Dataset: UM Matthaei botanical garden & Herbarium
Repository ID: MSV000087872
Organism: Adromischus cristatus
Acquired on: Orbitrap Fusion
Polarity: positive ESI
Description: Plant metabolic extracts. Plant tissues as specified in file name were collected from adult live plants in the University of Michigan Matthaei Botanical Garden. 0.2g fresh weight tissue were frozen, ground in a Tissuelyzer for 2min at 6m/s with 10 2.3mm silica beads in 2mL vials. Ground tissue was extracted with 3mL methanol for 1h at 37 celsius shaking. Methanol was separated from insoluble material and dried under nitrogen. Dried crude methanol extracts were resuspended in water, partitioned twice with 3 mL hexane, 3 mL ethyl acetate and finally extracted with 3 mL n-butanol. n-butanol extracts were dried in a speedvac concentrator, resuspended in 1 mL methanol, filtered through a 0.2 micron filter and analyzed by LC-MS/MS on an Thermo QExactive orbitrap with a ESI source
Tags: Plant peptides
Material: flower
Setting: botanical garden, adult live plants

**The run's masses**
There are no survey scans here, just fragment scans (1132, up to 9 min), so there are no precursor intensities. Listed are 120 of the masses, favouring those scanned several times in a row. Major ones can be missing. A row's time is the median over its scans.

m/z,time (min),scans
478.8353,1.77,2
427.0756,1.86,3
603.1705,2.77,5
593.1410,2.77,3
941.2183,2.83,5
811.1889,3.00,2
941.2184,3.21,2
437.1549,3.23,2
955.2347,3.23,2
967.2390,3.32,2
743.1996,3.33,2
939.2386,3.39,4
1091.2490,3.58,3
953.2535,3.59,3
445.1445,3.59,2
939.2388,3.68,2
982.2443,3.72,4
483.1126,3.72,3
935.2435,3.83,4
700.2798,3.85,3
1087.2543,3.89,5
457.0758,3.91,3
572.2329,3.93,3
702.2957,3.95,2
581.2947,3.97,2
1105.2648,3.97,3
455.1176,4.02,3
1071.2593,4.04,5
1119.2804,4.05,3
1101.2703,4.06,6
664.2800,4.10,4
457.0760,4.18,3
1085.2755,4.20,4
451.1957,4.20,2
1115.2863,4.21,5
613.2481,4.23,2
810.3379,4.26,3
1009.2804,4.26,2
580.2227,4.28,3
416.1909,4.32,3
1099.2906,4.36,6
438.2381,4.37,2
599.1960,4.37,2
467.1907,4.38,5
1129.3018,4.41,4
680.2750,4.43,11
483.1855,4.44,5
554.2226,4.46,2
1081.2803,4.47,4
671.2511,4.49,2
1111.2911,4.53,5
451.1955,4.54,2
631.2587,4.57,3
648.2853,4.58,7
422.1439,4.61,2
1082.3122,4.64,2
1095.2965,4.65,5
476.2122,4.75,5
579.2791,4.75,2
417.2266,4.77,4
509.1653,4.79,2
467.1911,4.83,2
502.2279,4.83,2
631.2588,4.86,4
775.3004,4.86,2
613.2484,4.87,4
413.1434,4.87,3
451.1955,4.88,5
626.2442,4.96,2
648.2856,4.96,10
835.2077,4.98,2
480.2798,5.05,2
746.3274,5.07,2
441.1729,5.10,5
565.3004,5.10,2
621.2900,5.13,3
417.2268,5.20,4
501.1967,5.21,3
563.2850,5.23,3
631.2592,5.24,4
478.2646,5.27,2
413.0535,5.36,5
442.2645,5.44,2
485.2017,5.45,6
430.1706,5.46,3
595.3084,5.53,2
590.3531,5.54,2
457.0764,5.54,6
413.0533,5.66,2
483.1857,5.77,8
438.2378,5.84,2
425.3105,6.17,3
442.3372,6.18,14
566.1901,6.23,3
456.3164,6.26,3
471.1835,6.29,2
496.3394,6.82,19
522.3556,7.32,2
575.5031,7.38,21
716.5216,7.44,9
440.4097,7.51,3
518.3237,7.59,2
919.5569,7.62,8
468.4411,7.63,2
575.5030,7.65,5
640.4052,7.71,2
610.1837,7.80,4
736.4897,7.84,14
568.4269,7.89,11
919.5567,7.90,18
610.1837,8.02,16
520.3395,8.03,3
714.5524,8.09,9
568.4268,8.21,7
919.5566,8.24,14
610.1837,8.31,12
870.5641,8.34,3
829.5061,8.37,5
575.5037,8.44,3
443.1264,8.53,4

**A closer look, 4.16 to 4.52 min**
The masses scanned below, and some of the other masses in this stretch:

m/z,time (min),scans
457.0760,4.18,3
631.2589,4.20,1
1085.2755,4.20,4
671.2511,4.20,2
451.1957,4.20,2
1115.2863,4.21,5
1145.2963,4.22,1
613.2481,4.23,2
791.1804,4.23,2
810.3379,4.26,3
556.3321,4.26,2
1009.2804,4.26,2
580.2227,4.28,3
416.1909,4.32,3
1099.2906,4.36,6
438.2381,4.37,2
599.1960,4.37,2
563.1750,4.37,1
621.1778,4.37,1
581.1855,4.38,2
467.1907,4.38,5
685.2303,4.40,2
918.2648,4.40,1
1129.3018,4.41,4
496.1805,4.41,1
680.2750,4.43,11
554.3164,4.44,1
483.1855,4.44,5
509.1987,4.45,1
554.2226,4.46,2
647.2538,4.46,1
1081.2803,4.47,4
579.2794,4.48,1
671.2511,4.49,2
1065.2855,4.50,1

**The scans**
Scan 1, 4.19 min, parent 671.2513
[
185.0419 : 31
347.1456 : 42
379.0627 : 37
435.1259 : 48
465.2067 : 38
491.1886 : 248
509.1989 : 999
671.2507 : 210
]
C29H44NaO16+; most likely C29H44O16 as [M+Na]+. No structure assigned.
Annotated peaks: 347.1456 C17H24NaO6+; 435.1259 C19H24NaO10+; 491.1886 C23H32NaO10+; 509.1989 C23H34NaO11+; 671.2507 C29H44NaO16+ (precursor)

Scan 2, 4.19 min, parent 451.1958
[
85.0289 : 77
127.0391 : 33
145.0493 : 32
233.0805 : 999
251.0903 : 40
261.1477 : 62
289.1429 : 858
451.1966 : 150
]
Ion formula probably C23H31O9+.
Annotated peaks: 85.0289 C4H5O2+; 233.0805 C13H13O4+; 261.1477 C16H21O3+; 289.1429 C17H21O4+; 451.1966 C23H31O9+ (precursor)

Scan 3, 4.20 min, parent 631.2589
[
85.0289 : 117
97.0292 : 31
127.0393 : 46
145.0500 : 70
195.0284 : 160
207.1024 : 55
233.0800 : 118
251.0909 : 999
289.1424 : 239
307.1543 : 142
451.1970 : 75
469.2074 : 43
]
C29H43O15+; most likely C29H42O15 as [M+H]+. No structure assigned.
Annotated peaks: 85.0289 C4H5O2+; 127.0393 C6H7O3+; 145.0500 C6H9O4+; 195.0284 C9H7O5+; 207.1024 C12H15O3+; 233.0800 C13H13O4+; 251.0909 C13H15O5+; 307.1543 C17H23O5+; 451.1970 C23H31O9+; 469.2074 C23H33O10+

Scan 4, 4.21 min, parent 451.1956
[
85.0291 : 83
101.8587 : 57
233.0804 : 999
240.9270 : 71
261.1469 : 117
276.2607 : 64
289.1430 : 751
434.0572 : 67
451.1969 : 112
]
Ion formula probably C23H31O9+.
Annotated peaks: 85.0291 C4H5O2+; 233.0804 C13H13O4+; 289.1430 C17H21O4+; 451.1969 C23H31O9+ (precursor)

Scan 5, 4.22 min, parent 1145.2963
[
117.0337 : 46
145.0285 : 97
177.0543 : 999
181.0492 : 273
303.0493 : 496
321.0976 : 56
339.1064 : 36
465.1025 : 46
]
Ion formula probably C50H58NaO29+. Another ion of the same compound would help confirm this.
Annotated peaks: 117.0337 C8H5O+; 145.0285 C9H5O2+; 177.0543 C10H9O3+; 181.0492 C9H9O4+; 303.0493 C15H11O7+; 321.0976 C16H17O7+; 465.1025 C21H21O12+

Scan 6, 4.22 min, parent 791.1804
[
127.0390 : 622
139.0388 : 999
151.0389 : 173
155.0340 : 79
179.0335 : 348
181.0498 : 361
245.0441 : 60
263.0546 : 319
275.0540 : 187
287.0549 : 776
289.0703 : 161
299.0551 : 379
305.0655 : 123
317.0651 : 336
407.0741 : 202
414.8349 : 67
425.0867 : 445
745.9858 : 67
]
Fragments with one fitting formula: 155.0340 C7H7O4+, 139.0388 C7H7O3+, 127.0390 C6H7O3+.

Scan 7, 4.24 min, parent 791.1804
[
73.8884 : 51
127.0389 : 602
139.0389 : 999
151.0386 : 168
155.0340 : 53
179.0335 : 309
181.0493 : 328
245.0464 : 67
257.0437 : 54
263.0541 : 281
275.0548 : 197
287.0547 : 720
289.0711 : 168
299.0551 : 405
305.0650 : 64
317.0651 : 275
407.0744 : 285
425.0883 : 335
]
Fragments with one fitting formula: 155.0340 C7H7O4+, 151.0386 C8H7O3+, 139.0389 C7H7O3+, 127.0389 C6H7O3+.

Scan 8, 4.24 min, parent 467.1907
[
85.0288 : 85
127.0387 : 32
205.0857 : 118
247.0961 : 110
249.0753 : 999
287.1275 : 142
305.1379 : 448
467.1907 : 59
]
Ion formula C23H31O10+; adduct and structure open.
Annotated peaks: 85.0288 C4H5O2+; 205.0857 C12H13O3+; 247.0961 C14H15O4+; 249.0753 C13H13O5+; 287.1275 C17H19O4+; 305.1379 C17H21O5+; 467.1907 C23H31O10+ (precursor)

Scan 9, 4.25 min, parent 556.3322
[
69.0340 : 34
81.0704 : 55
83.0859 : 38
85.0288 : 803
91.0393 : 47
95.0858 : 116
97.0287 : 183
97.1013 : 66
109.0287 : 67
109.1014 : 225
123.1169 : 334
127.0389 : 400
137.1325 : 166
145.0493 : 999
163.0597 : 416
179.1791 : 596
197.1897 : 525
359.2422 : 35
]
Tentatively CC(CCC1C(C)CC(OC2OC(CO)C(O)C(O)C2O)CC1(C)C)OC1OC(CO)C(O)C(O)C1O or a related isomer (C25H46O12, [M+NH4]+).
Annotated peaks: 81.0704 C6H9+; 85.0288 C4H5O2+; 91.0393 C3H7O3+; 95.0858 C7H11+; 97.0287 C5H5O2+; 97.1013 C7H13+; 109.0287 C6H5O2+; 109.1014 C8H13+; 123.1169 C9H15+; 127.0389 C6H7O3+; 137.1325 C10H17+; 145.0493 C6H9O4+; 163.0597 C6H11O5+; 179.1791 C13H23+; 197.1897 C13H25O+

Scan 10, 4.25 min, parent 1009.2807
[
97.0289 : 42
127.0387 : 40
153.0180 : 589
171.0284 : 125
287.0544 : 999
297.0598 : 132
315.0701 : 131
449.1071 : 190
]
Ion formula probably C45H53O26+.
Annotated peaks: 97.0289 C5H5O2+; 153.0180 C7H5O4+; 171.0284 C7H7O5+; 287.0544 C15H11O6+; 297.0598 C13H13O8+; 315.0701 C13H15O9+; 449.1071 C21H21O11+

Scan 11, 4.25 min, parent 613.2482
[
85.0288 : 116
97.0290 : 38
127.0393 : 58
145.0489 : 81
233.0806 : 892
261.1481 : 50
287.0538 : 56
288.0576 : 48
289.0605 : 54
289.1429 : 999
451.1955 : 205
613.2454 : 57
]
Elutes with scan 3, and together they fit one molecule, C29H42O15, as [M+H]+ there and [M+H-H2O]+ here. The ion is then C29H41O14+.
Annotated peaks: 85.0288 C4H5O2+; 127.0393 C6H7O3+; 145.0489 C6H9O4+; 233.0806 C13H13O4+; 261.1481 C16H21O3+; 289.1429 C17H21O4+; 451.1955 C23H31O9+; 613.2454 C29H41O14+ (precursor)

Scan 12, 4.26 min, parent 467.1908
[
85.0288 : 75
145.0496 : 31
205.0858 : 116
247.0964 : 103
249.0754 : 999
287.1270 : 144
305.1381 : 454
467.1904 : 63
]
Ion formula C23H31O10+; adduct and structure open.
Annotated peaks: 85.0288 C4H5O2+; 205.0858 C12H13O3+; 247.0964 C14H15O4+; 249.0754 C13H13O5+; 287.1270 C17H19O4+; 305.1381 C17H21O5+; 467.1904 C23H31O10+ (precursor)

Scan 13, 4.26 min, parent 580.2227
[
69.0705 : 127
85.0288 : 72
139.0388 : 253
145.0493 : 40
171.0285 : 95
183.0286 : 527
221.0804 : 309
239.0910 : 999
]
C24H38NO15+; most likely C24H34O15 as [M+NH4]+. No structure assigned.
Annotated peaks: 69.0705 C5H9+; 85.0288 C4H5O2+; 139.0388 C7H7O3+; 171.0285 C7H7O5+; 183.0286 C8H7O5+; 221.0804 C12H13O4+; 239.0910 C12H15O5+

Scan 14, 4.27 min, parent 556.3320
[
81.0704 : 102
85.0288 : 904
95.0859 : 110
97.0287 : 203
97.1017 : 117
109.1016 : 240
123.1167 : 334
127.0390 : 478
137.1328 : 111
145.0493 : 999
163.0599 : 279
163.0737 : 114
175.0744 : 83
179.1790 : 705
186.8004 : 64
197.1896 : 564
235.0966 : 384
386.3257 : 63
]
Tentatively CC(CCC1C(C)CC(OC2OC(CO)C(O)C(O)C2O)CC1(C)C)OC1OC(CO)C(O)C(O)C1O or a related isomer (C25H46O12, [M+NH4]+).
Annotated peaks: 81.0704 C6H9+; 85.0288 C4H5O2+; 95.0859 C7H11+; 97.0287 C5H5O2+; 97.1017 C7H13+; 109.1016 C8H13+; 123.1167 C9H15+; 127.0390 C6H7O3+; 137.1328 C10H17+; 145.0493 C6H9O4+; 163.0599 C6H11O5+; 175.0744 C11H11O2+; 179.1790 C13H23+; 197.1896 C13H25O+; 235.0966 C13H15O4+; 386.3257 C22H44NO4+

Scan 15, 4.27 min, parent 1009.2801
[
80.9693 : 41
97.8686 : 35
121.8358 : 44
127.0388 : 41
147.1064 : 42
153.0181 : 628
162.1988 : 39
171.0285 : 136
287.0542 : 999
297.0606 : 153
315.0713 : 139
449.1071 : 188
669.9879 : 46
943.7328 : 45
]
Ion formula probably C45H53O26+.
Annotated peaks: 127.0388 C6H7O3+; 153.0181 C7H5O4+; 171.0285 C7H7O5+; 287.0542 C15H11O6+; 297.0606 C13H13O8+; 315.0713 C13H15O9+; 449.1071 C21H21O11+

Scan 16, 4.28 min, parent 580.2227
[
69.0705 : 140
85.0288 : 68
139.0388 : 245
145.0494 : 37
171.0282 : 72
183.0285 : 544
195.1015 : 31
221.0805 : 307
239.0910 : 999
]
C24H38NO15+; most likely C24H34O15 as [M+NH4]+. No structure assigned.
Annotated peaks: 69.0705 C5H9+; 85.0288 C4H5O2+; 139.0388 C7H7O3+; 171.0282 C7H7O5+; 183.0285 C8H7O5+; 221.0805 C12H13O4+; 239.0910 C12H15O5+

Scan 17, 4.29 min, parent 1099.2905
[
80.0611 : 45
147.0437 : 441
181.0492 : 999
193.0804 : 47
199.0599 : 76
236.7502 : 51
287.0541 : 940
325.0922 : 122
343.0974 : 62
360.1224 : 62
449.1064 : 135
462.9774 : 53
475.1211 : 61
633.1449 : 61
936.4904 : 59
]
C51H55O27+; most likely C51H54O27 as [M+H]+. No structure assigned. Likely class: Flavonoids.
Annotated peaks: 147.0437 C9H7O2+; 181.0492 C9H9O4+; 199.0599 C9H11O5+; 287.0541 C15H11O6+; 325.0922 C15H17O8+; 343.0974 C22H15O4+; 633.1449 C29H29O16+

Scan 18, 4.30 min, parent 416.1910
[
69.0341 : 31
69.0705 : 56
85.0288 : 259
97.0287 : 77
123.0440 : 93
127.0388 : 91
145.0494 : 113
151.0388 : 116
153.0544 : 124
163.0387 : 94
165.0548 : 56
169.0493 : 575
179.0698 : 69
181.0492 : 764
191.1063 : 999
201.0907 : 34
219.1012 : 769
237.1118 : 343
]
C19H30NO9+; most likely C19H26O9 as [M+NH4]+. No structure assigned.
Annotated peaks: 69.0705 C5H9+; 85.0288 C4H5O2+; 97.0287 C5H5O2+; 123.0440 C7H7O2+; 127.0388 C6H7O3+; 145.0494 C6H9O4+; 151.0388 C8H7O3+; 153.0544 C8H9O3+; 163.0387 C9H7O3+; 165.0548 C9H9O3+; 169.0493 C8H9O4+; 179.0698 C10H11O3+; 181.0492 C9H9O4+; 191.1063 C12H15O2+; 219.1012 C13H15O3+; 237.1118 C13H17O4+

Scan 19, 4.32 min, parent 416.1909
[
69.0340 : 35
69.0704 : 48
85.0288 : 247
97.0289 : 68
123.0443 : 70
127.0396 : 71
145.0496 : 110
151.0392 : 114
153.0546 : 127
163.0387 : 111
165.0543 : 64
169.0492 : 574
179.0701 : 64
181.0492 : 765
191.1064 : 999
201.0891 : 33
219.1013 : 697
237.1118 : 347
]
C19H30NO9+; most likely C19H26O9 as [M+NH4]+. No structure assigned. Likely class: Organooxygen compounds.
Annotated peaks: 69.0704 C5H9+; 85.0288 C4H5O2+; 97.0289 C5H5O2+; 123.0443 C7H7O2+; 127.0396 C6H7O3+; 145.0496 C6H9O4+; 151.0392 C8H7O3+; 153.0546 C8H9O3+; 163.0387 C9H7O3+; 165.0543 C9H9O3+; 169.0492 C8H9O4+; 179.0701 C10H11O3+; 181.0492 C9H9O4+; 191.1064 C12H15O2+; 219.1013 C13H15O3+; 237.1118 C13H17O4+

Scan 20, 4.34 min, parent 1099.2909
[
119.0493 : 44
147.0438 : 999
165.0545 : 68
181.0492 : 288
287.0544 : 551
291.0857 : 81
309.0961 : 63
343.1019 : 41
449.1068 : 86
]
Ion formula probably C51H55O27+. Likely class: Flavonoids.
Annotated peaks: 119.0493 C8H7O+; 147.0438 C9H7O2+; 165.0545 C9H9O3+; 181.0492 C9H9O4+; 287.0544 C15H11O6+; 291.0857 C15H15O6+; 309.0961 C15H17O7+; 343.1019 C15H19O9+; 449.1068 C21H21O11+

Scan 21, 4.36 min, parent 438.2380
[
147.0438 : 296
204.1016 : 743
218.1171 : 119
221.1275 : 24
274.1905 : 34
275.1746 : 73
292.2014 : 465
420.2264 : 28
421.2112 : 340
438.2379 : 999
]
[M+H]+ of C25H31N3O4, probably Dicoumaroyl Spermidine, O=C(C=Cc1ccc(O)cc1)NCCCCNCCCNC(=O)C=Cc1ccc(O)cc1.
Annotated peaks: 147.0438 C9H7O2+ coumaroyl acylium; 204.1016 C12H14NO2+ (piece *CCCNC(=O)C=Cc1ccc(O)cc1); 218.1171 C13H16NO2+ (piece *CCCCNC(=O)C=Cc1ccc(O)cc1); 274.1905 C16H24N3O+; 275.1746 C16H23N2O2+; 292.2014 C16H26N3O2+; 421.2112 C25H29N2O4+; 438.2379 C25H32N3O4+ (precursor)
Candidates for C25H31N3O4 [M+H]+, with the chance of each: Dicoumaroyl Spermidine, O=C(C=Cc1ccc(O)cc1)NCCCCNCCCNC(=O)C=Cc1ccc(O)cc1: 75%; O=C1CC(c2ccc(O)cc2)NCCCN(C(=O)C=Cc2ccc(O)cc2)CCCCN1: 7%; other: 18%

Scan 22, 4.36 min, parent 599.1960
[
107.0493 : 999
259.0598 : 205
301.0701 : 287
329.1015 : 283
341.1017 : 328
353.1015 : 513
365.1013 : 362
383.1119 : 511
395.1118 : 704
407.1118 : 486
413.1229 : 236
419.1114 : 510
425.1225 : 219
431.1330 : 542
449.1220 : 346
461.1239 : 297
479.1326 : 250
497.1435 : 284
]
[M+H]+ of C27H34O15, probably Phloretin + C-Hex, C-Hex, O=C(CCc1ccc(O)cc1)c1c(O)c(C2OC(CO)C(O)C(O)C2O)c(O)c(C2OC(CO)C(O)C(O)C2O)c1O. Likely class: Linear 1,3-diarylpropanoids.
Annotated peaks: 107.0493 C7H7O+ hydroxybenzyl; 259.0598 C14H11O5+; 301.0701 C16H13O6+; 329.1015 C18H17O6+; 341.1017 C19H17O6+; 419.1114 C24H19O7+; 431.1330 C22H23O9+; 449.1220 C25H21O8+; 479.1326 C26H23O9+; 497.1435 C26H25O10+
Candidates for C27H34O15 [M+H]+, with the chance of each: Phloretin + C-Hex, C-Hex, O=C(CCc1ccc(O)cc1)c1c(O)c(C2OC(CO)C(O)C(O)C2O)c(O)c(C2OC(CO)C(O)C(O)C2O)c1O: 75%; O=C(CCc1cc(C2OC(CO)C(O)C(O)C2O)c(O)c(C2OC(CO)C(O)C(O)C2O)c1)c1c(O)cc(O)cc1O: 4%; other: 21%

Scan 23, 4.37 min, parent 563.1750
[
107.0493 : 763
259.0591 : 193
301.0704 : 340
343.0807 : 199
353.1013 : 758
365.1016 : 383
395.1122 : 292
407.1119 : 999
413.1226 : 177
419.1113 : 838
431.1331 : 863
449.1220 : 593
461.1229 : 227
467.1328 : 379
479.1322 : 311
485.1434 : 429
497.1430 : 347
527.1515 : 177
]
Appears at about the same time as scan 22, and the two masses fit one molecule, C27H34O15, as [M+H]+ there and [M+H-2H2O]+ here. So this ion is probably C27H31O13+.
Annotated peaks: 107.0493 C7H7O+; 301.0704 C16H13O6+; 343.0807 C18H15O7+; 353.1013 C20H17O6+; 365.1016 C21H17O6+; 395.1122 C22H19O7+; 413.1226 C22H21O8+; 419.1113 C24H19O7+; 431.1331 C22H23O9+; 449.1220 C25H21O8+; 461.1229 C26H21O8+; 467.1328 C25H23O9+; 479.1322 C26H23O9+; 485.1434 C25H25O10+; 497.1430 C26H25O10+

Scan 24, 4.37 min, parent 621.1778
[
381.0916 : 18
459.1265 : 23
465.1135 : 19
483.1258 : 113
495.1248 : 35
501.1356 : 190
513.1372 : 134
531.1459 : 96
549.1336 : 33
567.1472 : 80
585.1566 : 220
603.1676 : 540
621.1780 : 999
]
Comes out with scan 22, and together they fit one molecule, C27H34O15, as [M+H]+ there and [M+Na]+ here. Tentatively Phloretin + C-Hex, C-Hex, O=C(CCc1ccc(O)cc1)c1c(O)c(C2OC(CO)C(O)C(O)C2O)c(O)c(C2OC(CO)C(O)C(O)C2O)c1O (C27H34O15, [M+Na]+). Likely class: Linear 1,3-diarylpropanoids.
Annotated peaks: 459.1265 C21H24NaO10+; 483.1258 C23H24NaO10+; 501.1356 C23H26NaO11+; 513.1372 C24H26NaO11+; 531.1459 C24H28NaO12+; 603.1676 C27H32NaO14+; 621.1780 C27H34NaO15+ (precursor)
Candidates for C27H34O15 [M+Na]+, with the chance of each: Phloretin + C-Hex, C-Hex, O=C(CCc1ccc(O)cc1)c1c(O)c(C2OC(CO)C(O)C(O)C2O)c(O)c(C2OC(CO)C(O)C(O)C2O)c1O: 51%; O=C(CCc1cc(C2OC(CO)C(O)C(O)C2O)c(O)c(C2OC(CO)C(O)C(O)C2O)c1)c1c(O)cc(O)cc1O: 8%; O=C(CCc1ccc(O)c(C2OC(CO)C(O)C(O)C2O)c1C1OC(CO)C(O)C(O)C1O)c1c(O)cc(O)cc1O: 6%; O=C(CCc1cccc(O)c1)c1c(O)c(C2OC(CO)C(O)C(O)C2O)c(O)c(C2OC(CO)C(O)C(O)C2O)c1O (in silico): 5%; other: 30%

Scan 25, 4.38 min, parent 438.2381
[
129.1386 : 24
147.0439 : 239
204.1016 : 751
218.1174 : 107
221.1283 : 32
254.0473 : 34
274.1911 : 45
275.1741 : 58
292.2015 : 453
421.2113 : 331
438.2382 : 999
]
Ion formula C25H32N3O4+; adduct and structure open.
Annotated peaks: 147.0439 C9H7O2+; 204.1016 C12H14NO2+; 218.1174 C13H16NO2+; 221.1283 C12H17N2O2+; 274.1911 C16H24N3O+; 292.2015 C16H26N3O2+; 421.2113 C25H29N2O4+; 438.2382 C25H32N3O4+ (precursor)

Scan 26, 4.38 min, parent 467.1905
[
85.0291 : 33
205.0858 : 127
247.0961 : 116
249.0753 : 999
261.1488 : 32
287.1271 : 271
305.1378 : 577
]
Ion formula C23H31O10+; adduct and structure open.
Annotated peaks: 205.0858 C12H13O3+; 247.0961 C14H15O4+; 249.0753 C13H13O5+; 287.1271 C17H19O4+; 305.1378 C17H21O5+

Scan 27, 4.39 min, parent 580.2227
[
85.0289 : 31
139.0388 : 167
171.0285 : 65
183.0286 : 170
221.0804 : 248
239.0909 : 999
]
C24H38NO15+; most likely C24H34O15 as [M+NH4]+. No structure assigned.
Annotated peaks: 139.0388 C7H7O3+; 171.0285 C7H7O5+; 183.0286 C8H7O5+; 221.0804 C12H13O4+; 239.0909 C12H15O5+

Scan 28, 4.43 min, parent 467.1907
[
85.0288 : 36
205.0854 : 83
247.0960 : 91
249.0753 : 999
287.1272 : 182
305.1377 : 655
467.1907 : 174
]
Ion formula C23H31O10+; adduct and structure open.
Annotated peaks: 205.0854 C12H13O3+; 247.0960 C14H15O4+; 249.0753 C13H13O5+; 287.1272 C17H19O4+; 305.1377 C17H21O5+; 467.1907 C23H31O10+ (precursor)

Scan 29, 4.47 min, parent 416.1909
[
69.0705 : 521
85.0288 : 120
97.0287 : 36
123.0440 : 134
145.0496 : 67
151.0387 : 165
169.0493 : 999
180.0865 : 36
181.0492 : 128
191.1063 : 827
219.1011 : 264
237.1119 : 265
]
C19H30NO9+; most likely C19H26O9 as [M+NH4]+. No structure assigned. Likely class: Organooxygen compounds.
Annotated peaks: 69.0705 C5H9+; 85.0288 C4H5O2+; 123.0440 C7H7O2+; 145.0496 C6H9O4+; 151.0387 C8H7O3+; 169.0493 C8H9O4+; 181.0492 C9H9O4+; 191.1063 C12H15O2+; 219.1011 C13H15O3+; 237.1119 C13H17O4+

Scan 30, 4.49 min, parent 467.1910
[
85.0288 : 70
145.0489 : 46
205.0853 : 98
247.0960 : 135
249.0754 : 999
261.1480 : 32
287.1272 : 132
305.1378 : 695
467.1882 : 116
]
Ion formula C23H31O10+; adduct and structure open.
Annotated peaks: 85.0288 C4H5O2+; 145.0489 C6H9O4+; 205.0853 C12H13O3+; 247.0960 C14H15O4+; 249.0754 C13H13O5+; 287.1272 C17H19O4+; 305.1378 C17H21O5+; 467.1882 C23H31O10+ (precursor)

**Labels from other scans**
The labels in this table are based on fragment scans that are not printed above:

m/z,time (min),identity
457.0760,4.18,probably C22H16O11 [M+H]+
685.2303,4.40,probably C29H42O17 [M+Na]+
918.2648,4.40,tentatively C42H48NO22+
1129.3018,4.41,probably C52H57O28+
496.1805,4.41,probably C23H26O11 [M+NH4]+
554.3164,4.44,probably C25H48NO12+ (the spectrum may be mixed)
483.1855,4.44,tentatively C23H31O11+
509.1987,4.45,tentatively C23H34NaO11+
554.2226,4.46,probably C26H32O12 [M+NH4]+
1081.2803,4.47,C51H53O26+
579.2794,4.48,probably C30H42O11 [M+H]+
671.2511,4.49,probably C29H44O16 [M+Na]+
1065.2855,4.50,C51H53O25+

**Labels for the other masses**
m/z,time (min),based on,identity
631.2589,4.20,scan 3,probably C29H42O15 [M+H]+
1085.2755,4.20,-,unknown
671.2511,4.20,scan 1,probably C29H44O16 [M+Na]+
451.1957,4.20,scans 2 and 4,tentatively C23H31O9+
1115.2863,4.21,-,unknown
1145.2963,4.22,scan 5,tentatively C50H58NaO29+
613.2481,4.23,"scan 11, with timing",probably [M+H-H2O]+ of the molecule that gives 631.2589 (C29H42O15)
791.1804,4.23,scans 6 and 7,unknown
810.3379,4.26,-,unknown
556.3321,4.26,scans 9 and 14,"tentatively CC(CCC1C(C)CC(OC2OC(CO)C(O)C(O)C2O)CC1(C)C)OC1OC(CO)C(O)C(O)C1O or an isomer, C25H46O12 [M+NH4]+"
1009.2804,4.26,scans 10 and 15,tentatively C45H53O26+
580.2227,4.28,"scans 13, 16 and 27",probably C24H34O15 [M+NH4]+
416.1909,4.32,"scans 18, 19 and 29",probably C19H26O9 [M+NH4]+
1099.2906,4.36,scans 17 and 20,probably C51H54O27 [M+H]+
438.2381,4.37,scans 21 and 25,"likely Dicoumaroyl Spermidine, C25H31N3O4 [M+H]+"
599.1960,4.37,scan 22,"likely Phloretin + C-Hex, C-Hex, C27H34O15 [M+H]+"
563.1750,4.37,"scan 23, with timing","probably [M+H-2H2O]+ of the molecule that gives 599.1960 (likely Phloretin + C-Hex, C-Hex)"
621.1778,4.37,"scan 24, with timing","probably [M+Na]+ of the molecule that gives 599.1960 (likely Phloretin + C-Hex, C-Hex)"
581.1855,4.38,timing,"probably [M+H-H2O]+ of the molecule that gives 599.1960 (likely Phloretin + C-Hex, C-Hex)"
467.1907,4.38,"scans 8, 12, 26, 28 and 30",C23H31O10+
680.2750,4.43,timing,probably [M+NH4]+ of the molecule that gives 685.2303 (C29H42O17)
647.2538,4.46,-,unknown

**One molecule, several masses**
- At 4.20 min, 2 masses probably come from one molecule, C29H42O15: 631.2589 [M+H]+ and 613.2481 [M+H-H2O]+.
- At 4.37 min, 4 masses probably come from one molecule, likely Phloretin + C-Hex, C-Hex (C27H34O15): 599.1960 [M+H]+, 621.1778 [M+Na]+, 581.1855 [M+H-H2O]+ and 563.1750 [M+H-2H2O]+.
- At 4.40 min, 2 masses probably come from one molecule, C29H42O17: 685.2303 [M+Na]+ and 680.2750 [M+NH4]+.